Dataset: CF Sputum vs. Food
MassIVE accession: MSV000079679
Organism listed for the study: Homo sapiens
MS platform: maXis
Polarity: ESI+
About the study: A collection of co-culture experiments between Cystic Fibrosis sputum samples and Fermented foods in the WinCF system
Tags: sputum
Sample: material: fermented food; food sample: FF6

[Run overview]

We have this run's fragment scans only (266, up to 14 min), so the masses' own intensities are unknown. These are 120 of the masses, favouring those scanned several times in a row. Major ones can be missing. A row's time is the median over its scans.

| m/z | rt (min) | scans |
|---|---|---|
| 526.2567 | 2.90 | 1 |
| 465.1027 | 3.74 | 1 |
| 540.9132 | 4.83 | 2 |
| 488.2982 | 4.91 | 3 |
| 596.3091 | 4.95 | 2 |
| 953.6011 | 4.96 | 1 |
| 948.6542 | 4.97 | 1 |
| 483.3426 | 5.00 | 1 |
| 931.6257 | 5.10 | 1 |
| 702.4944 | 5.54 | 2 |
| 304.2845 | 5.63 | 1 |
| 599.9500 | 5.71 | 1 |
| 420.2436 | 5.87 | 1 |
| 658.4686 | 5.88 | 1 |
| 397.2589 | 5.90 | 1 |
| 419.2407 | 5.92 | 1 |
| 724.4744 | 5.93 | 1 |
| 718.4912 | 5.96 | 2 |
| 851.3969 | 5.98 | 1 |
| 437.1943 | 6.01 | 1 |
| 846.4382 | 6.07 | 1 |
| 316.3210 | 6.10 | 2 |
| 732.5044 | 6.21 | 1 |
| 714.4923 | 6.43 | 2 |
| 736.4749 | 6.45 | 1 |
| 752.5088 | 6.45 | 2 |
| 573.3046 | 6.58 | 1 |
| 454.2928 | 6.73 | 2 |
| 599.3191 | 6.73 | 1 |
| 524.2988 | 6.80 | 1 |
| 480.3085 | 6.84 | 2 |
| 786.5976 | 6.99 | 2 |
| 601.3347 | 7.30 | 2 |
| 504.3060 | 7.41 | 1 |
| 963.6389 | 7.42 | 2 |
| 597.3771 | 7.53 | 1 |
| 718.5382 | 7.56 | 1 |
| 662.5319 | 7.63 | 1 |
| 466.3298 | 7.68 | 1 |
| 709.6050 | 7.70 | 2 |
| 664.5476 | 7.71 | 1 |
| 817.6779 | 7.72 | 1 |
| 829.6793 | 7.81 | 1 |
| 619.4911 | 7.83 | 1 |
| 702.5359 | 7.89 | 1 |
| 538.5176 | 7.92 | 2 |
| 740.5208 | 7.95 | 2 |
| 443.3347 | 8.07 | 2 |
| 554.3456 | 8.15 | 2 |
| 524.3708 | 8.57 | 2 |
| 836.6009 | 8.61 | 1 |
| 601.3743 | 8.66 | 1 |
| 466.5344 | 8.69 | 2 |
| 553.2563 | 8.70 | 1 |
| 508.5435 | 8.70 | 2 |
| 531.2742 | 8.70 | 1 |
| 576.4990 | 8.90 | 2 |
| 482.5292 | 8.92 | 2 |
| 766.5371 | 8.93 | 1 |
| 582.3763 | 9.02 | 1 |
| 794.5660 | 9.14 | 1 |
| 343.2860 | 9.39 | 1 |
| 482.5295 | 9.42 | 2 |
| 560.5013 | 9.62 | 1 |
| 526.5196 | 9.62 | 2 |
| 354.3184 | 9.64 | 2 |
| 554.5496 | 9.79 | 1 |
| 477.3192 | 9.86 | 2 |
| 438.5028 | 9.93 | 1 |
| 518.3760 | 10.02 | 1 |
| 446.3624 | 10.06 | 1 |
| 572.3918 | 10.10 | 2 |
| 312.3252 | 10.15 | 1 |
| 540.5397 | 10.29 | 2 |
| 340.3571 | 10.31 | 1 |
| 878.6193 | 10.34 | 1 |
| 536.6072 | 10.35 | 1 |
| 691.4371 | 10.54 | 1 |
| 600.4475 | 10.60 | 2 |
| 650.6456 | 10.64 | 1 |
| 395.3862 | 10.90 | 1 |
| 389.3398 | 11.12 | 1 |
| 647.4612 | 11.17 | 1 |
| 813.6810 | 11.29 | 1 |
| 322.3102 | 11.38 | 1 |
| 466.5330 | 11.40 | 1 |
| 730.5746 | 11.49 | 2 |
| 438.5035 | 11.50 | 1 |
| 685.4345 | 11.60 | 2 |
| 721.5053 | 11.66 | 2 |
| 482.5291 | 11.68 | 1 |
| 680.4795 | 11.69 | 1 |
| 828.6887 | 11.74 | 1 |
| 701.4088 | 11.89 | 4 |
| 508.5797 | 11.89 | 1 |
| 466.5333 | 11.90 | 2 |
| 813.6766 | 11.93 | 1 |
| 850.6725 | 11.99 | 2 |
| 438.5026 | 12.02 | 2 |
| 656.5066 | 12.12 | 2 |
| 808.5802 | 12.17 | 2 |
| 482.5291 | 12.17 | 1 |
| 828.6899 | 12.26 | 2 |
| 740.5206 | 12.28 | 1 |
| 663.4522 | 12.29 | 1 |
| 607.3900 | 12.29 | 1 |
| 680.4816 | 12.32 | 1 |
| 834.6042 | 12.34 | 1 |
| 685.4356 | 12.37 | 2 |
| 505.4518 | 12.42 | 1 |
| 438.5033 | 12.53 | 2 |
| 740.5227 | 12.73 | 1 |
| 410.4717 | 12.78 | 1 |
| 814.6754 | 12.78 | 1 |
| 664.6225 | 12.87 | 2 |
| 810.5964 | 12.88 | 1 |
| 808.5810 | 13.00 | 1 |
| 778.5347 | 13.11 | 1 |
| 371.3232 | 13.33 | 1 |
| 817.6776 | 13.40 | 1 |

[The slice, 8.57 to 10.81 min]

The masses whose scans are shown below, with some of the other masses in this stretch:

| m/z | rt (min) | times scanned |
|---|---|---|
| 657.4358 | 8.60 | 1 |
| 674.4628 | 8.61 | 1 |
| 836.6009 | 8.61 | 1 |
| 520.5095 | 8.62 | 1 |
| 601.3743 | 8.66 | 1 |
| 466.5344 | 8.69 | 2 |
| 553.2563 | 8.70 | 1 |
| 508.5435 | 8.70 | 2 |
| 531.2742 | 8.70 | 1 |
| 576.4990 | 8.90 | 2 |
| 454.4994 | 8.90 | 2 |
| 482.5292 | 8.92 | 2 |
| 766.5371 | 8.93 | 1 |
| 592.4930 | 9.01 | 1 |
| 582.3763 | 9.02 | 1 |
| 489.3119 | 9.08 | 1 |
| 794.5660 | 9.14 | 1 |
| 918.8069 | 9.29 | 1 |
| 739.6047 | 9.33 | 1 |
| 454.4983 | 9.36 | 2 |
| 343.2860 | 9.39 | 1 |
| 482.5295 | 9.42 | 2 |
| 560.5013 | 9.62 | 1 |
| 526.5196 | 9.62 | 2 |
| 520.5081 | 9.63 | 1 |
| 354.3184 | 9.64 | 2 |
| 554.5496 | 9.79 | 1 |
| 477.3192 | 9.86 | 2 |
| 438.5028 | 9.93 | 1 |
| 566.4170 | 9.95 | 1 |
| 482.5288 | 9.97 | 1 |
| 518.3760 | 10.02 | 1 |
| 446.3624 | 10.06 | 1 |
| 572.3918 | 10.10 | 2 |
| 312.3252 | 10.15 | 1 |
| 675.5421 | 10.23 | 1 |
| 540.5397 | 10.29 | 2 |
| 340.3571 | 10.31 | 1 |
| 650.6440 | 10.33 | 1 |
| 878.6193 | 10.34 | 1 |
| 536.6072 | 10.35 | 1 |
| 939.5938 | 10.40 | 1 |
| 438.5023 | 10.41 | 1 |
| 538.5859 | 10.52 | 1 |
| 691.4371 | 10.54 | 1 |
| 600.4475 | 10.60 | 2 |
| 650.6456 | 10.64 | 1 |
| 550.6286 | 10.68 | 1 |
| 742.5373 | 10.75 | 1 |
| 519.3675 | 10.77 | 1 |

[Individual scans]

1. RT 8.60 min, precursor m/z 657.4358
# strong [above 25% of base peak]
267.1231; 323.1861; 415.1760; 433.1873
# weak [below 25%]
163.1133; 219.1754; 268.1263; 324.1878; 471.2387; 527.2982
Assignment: Tentatively CC(C)(C)c1cc(CCC(=O)OCC(CO)(CO)COC(=O)CCc2cc(C(C)(C)C)c(O)c(C(C)(C)C)c2)cc(C(C)(C)C)c1O (C39H60O8, [M+H]+). Confidence 0.63.
Possible structures for C39H60O8 [M+H]+ (probability): CC(C)(C)c1cc(CCC(=O)OCC(CO)(CO)COC(=O)CCc2cc(C(C)(C)C)c(O)c(C(C)(C)C)c2)cc(C(C)(C)C)c1O (0.63) | CC(C)(C)c1cc(CCC(=O)OCC(C)(COC(=O)CCc2cc(C(C)(C)C)c(O)c(C(C)(C)C)c2)C(O)O)cc(C(C)(C)C)c1O (0.07) | not listed (0.30)
Peaks: m/z 471.2387 C27H35O7+ | m/z 433.1873 C23H29O8+ | m/z 415.1760 C23H27O7+ | m/z 323.1861 C18H27O5+ | m/z 267.1231 C14H19O5+ | m/z 219.1754 C15H23O+

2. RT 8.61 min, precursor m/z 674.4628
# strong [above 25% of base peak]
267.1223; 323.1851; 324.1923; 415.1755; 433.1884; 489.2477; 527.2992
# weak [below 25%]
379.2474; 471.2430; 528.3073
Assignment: Elutes with scan 1, and together they fit one molecule, C39H60O8, as [M+H]+ there and [M+NH4]+ here. [M+NH4]+ of C39H60O8, probably CC(C)(C)c1cc(CCC(=O)OCC(CO)(CO)COC(=O)CCc2cc(C(C)(C)C)c(O)c(C(C)(C)C)c2)cc(C(C)(C)C)c1O. Confidence 0.75.
Possible structures for C39H60O8 [M+NH4]+ (probability): CC(C)(C)c1cc(CCC(=O)OCC(CO)(CO)COC(=O)CCc2cc(C(C)(C)C)c(O)c(C(C)(C)C)c2)cc(C(C)(C)C)c1O (0.75) | not listed (0.25)
Peaks: m/z 528.3073 C31H44O7+• | m/z 489.2477 C27H37O8+ | m/z 433.1884 C23H29O8+ | m/z 379.2474 C22H35O5+ | m/z 324.1923 C18H28O5+• | m/z 323.1851 C18H27O5+ | m/z 267.1223 C14H19O5+

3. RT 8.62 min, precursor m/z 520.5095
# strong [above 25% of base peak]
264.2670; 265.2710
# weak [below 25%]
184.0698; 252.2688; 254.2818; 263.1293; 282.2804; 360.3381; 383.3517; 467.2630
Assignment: ceramide; Cer 18:1;O2/16:0; C34H67NO3; [M+H-H2O]+. Double-bond positions are not determined.
Peaks: m/z 360.3381 C25H44O+• | m/z 282.2804 C18H36NO+ | m/z 252.2688 C17H34N+

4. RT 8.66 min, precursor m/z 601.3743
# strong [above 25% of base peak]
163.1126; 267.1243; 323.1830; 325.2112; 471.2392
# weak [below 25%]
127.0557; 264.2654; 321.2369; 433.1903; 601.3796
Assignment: By mass alone: 163.1126 C11H15O+. No confident formula. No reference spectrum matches.

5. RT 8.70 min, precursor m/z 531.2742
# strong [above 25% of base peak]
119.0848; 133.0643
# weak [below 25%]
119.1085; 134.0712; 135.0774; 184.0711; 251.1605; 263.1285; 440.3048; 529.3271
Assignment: By mass alone: 134.0712 C7H8N3+. No confident formula. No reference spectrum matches.

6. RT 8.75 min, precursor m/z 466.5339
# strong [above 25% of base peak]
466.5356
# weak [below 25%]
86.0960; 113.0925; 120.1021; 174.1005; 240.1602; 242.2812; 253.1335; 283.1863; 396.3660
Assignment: Ion formula probably C32H68N+. This scan alone may not settle the call.

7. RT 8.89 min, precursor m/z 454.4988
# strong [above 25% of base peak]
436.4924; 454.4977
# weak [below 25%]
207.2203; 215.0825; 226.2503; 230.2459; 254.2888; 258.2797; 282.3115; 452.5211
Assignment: No confident formula. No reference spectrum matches.

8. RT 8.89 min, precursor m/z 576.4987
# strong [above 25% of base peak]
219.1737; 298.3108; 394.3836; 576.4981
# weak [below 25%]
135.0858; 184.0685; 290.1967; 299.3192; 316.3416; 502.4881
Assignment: Ion formula probably C36H66NO4+.

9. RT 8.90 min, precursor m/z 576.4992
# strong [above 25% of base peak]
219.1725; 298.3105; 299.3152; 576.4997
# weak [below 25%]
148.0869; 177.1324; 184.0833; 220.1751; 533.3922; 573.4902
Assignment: Ion formula probably C36H66NO4+. This scan alone may not settle the call.

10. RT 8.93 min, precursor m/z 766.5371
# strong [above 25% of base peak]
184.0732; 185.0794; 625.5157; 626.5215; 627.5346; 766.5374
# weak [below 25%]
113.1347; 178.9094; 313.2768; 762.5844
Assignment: The ion is C43H77NO8P+.

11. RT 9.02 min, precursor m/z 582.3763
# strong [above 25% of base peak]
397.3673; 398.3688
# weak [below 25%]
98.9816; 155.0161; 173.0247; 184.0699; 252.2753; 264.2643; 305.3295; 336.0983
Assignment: Tentatively the lipid PS O-22:0 (C28H56NO9P, [M+H]+). Confidence 0.57.
Peaks: m/z 397.3673 C25H49O3+ | m/z 173.0247 C6H8NO3P+•

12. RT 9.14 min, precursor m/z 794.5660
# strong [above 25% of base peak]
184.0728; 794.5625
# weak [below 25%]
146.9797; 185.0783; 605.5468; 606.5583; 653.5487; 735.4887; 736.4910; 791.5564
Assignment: Ion formula probably C45H81NO8P+. Confidence 0.57.
Peaks: m/z 794.5625 precursor | m/z 736.4910 C41H71NO8P+

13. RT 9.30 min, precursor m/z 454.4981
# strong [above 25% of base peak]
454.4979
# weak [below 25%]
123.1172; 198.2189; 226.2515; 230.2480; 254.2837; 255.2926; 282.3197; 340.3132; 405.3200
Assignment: Ion formula probably C30H64NO+. This scan alone may not settle the call.

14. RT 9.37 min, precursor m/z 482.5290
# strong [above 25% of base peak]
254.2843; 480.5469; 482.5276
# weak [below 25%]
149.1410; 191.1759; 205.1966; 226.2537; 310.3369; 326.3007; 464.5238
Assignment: Ion formula probably C32H68NO+. This scan alone may not settle the call.

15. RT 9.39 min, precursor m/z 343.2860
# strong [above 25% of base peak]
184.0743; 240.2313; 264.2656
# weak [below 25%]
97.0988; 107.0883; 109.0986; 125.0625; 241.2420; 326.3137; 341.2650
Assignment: No confident formula. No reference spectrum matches.

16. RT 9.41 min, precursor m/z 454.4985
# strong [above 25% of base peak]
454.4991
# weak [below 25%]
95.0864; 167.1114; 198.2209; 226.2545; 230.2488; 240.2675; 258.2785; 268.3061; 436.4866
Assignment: Ion formula probably C30H64NO+.

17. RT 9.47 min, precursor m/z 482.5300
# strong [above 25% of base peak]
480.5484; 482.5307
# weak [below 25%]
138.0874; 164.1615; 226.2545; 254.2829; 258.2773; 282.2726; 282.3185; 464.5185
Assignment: The ion is C32H68NO+. This scan alone may not settle the call.

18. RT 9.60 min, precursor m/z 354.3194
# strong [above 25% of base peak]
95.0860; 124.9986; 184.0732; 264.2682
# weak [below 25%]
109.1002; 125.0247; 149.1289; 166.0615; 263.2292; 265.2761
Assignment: By mass alone: 149.1289 C6H17N2O2+, 95.0860 C7H11+. No confident formula. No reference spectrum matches.

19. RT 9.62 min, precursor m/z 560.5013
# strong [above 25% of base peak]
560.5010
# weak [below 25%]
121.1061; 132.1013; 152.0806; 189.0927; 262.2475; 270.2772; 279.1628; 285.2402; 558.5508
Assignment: The ion is C34H67NNaO3+. This ion alone may not settle the call.

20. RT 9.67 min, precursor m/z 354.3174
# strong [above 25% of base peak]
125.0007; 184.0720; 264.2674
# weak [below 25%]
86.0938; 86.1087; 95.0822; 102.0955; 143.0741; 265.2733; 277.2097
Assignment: No confident formula. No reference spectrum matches.

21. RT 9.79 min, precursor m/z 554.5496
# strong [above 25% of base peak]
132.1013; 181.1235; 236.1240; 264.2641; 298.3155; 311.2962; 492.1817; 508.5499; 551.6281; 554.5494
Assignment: Ion formula probably C35H72NO3+. This scan alone may not settle the call. Some main peaks are unassigned, so the spectrum may be mixed.

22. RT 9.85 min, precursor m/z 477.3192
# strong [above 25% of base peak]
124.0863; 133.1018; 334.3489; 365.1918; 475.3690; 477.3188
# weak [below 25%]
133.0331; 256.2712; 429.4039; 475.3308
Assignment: By mass alone: 133.1018 C10H13+. No confident formula. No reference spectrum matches.

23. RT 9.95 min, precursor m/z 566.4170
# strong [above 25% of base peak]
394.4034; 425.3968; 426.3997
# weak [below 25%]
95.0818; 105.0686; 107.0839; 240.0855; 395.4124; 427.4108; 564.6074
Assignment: Fragments are those of a lysophosphatidylethanolamine. Mass fits LPE 24:0, C29H60NO7P, as [M+H]+.
Peaks: m/z 394.4034 C26H52NO+

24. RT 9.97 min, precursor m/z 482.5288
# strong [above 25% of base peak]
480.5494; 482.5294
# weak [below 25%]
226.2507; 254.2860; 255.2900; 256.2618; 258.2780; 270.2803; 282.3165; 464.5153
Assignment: The ion is C32H68NO+. This scan alone may not settle the call.

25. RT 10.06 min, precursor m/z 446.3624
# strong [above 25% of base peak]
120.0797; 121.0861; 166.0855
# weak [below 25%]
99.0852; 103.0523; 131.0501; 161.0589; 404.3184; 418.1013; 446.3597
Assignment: Ion C28H48NO3+, likely [M+H]+ of C28H47NO3; structure open.

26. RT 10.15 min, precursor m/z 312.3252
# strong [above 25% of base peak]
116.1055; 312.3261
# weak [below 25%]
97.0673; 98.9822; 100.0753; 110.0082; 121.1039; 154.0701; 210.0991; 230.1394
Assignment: Ion formula probably C20H42NO+. This scan alone may not settle the call. Some main peaks are unassigned, so the spectrum may be mixed.

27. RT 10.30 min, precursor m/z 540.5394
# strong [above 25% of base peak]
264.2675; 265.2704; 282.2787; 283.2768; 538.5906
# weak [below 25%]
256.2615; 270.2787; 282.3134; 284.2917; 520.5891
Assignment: No confident formula. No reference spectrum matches.

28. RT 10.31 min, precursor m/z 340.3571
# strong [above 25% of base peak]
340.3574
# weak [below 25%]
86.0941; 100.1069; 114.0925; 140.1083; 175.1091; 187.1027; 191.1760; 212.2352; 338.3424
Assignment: No confident formula. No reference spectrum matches.

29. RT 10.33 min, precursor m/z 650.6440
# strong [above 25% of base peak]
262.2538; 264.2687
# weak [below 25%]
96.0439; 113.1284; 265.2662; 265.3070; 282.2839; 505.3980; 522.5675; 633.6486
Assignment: Tentatively the lipid Cer 42:1;O2 (C42H83NO3, [M+H]+). Confidence 0.64.
Peaks: m/z 264.2687 C18H34N+ | m/z 262.2538 C18H32N+ | m/z 96.0439 C5H6NO+

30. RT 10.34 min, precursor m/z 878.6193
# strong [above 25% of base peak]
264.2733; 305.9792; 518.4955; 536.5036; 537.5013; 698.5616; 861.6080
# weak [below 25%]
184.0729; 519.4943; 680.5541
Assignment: Ion formula probably C46H88NO14+. This spectrum alone may not be enough to confirm it.

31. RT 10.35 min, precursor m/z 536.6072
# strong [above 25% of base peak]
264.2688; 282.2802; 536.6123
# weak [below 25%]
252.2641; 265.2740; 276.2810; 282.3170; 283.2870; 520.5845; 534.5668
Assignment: No confident formula. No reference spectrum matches.

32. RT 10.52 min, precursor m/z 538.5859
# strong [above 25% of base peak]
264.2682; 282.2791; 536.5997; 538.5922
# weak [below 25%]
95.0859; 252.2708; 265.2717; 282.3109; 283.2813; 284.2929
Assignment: By mass alone: 95.0859 C7H11+. No confident formula. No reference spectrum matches.

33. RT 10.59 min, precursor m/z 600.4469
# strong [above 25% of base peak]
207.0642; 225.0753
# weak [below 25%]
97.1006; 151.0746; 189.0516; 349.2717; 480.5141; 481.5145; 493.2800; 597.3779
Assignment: Ion formula probably C33H62NO8+. This scan alone may not settle the call.

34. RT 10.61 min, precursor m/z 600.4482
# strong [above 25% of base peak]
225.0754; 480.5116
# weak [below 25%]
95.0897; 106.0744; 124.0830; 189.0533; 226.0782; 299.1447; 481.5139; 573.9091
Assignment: Ion formula probably C33H62NO8+. This scan alone may not settle the call.

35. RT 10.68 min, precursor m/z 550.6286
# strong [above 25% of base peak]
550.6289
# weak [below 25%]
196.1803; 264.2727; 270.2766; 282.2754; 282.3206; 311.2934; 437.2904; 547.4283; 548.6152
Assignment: Ion formula probably C38H80N+.

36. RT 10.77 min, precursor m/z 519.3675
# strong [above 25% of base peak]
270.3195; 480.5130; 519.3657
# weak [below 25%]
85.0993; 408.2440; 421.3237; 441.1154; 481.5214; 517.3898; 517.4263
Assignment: No confident formula. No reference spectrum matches.

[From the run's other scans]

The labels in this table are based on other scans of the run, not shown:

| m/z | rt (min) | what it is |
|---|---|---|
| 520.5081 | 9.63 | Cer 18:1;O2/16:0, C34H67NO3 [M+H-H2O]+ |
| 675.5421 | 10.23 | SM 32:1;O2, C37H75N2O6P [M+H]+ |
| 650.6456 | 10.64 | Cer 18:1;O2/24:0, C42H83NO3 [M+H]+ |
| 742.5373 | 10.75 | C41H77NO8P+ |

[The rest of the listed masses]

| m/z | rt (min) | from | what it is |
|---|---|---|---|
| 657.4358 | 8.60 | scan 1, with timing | probably [M+H]+ of the molecule that gives 674.4628 (C39H60O8), usually a lab contaminant |
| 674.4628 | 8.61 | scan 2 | likely CC(C)(C)c1cc(CCC(=O)OCC(CO)(CO)COC(=O)CCc2cc(C(C)(C)C)c(O)c(C(C)(C)C)c2)cc(C(C)(C)C)c1O, C39H60O8 [M+NH4]+, usually a lab contaminant |
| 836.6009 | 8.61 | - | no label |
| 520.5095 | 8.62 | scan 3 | Cer 18:1;O2/16:0, C34H67NO3 [M+H-H2O]+ |
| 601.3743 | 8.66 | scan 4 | no label |
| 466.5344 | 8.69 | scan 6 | tentatively C32H68N+ |
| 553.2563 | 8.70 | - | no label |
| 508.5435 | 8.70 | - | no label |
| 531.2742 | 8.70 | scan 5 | no label |
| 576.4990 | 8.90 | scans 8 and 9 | tentatively C36H66NO4+ |
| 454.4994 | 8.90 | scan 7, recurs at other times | no label (perhaps background, or a peak's tail) |
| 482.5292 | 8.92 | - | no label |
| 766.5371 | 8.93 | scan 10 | probably C43H77NO8P+ |
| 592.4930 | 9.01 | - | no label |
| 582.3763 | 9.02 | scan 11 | tentatively PS O-22:0, C28H56NO9P [M+H]+ |
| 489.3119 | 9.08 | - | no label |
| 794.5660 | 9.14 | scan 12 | tentatively C45H81NO8P+ |
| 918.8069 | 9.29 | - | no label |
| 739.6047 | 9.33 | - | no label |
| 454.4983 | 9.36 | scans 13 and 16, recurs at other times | tentatively C30H64NO+ (perhaps background, or a peak's tail) |
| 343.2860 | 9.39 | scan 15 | no label |
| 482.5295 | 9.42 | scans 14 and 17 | tentatively C32H68NO+ |
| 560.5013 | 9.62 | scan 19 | probably C34H67NNaO3+ |
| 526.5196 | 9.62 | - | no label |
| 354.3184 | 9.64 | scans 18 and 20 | no label |
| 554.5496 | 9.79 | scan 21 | tentatively C35H72NO3+ (the spectrum may be mixed) |
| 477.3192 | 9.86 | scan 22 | no label |
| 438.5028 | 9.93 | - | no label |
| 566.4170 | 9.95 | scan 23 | LPE 24:0, C29H60NO7P [M+H]+ |
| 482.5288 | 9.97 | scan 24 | probably C32H68NO+ |
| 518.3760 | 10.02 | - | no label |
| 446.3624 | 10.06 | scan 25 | probably C28H47NO3 [M+H]+ |
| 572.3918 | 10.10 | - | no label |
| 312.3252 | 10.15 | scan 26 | tentatively C20H42NO+ (the spectrum may be mixed) |
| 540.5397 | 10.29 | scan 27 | no label |
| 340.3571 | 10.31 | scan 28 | no label |
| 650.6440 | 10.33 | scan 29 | tentatively Cer 42:1;O2, C42H83NO3 [M+H]+ |
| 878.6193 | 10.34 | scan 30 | tentatively C46H88NO14+ |
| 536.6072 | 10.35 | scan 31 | no label |
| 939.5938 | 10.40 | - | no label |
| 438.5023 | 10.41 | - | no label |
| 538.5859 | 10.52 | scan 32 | no label |
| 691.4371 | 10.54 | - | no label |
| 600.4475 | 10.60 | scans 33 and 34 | tentatively C33H62NO8+ |
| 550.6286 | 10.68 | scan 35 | tentatively C38H80N+ |
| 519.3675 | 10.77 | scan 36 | no label |

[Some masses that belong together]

- At 8.61 min, 2 masses probably come from one molecule, likely CC(C)(C)c1cc(CCC(=O)OCC(CO)(CO)COC(=O)CCc2cc(C(C)(C)C)c(O)c(C(C)(C)C)c2)cc(C(C)(C)C)c1O (C39H60O8), usually a lab contaminant: 674.4628 [M+NH4]+ and 657.4358 [M+H]+.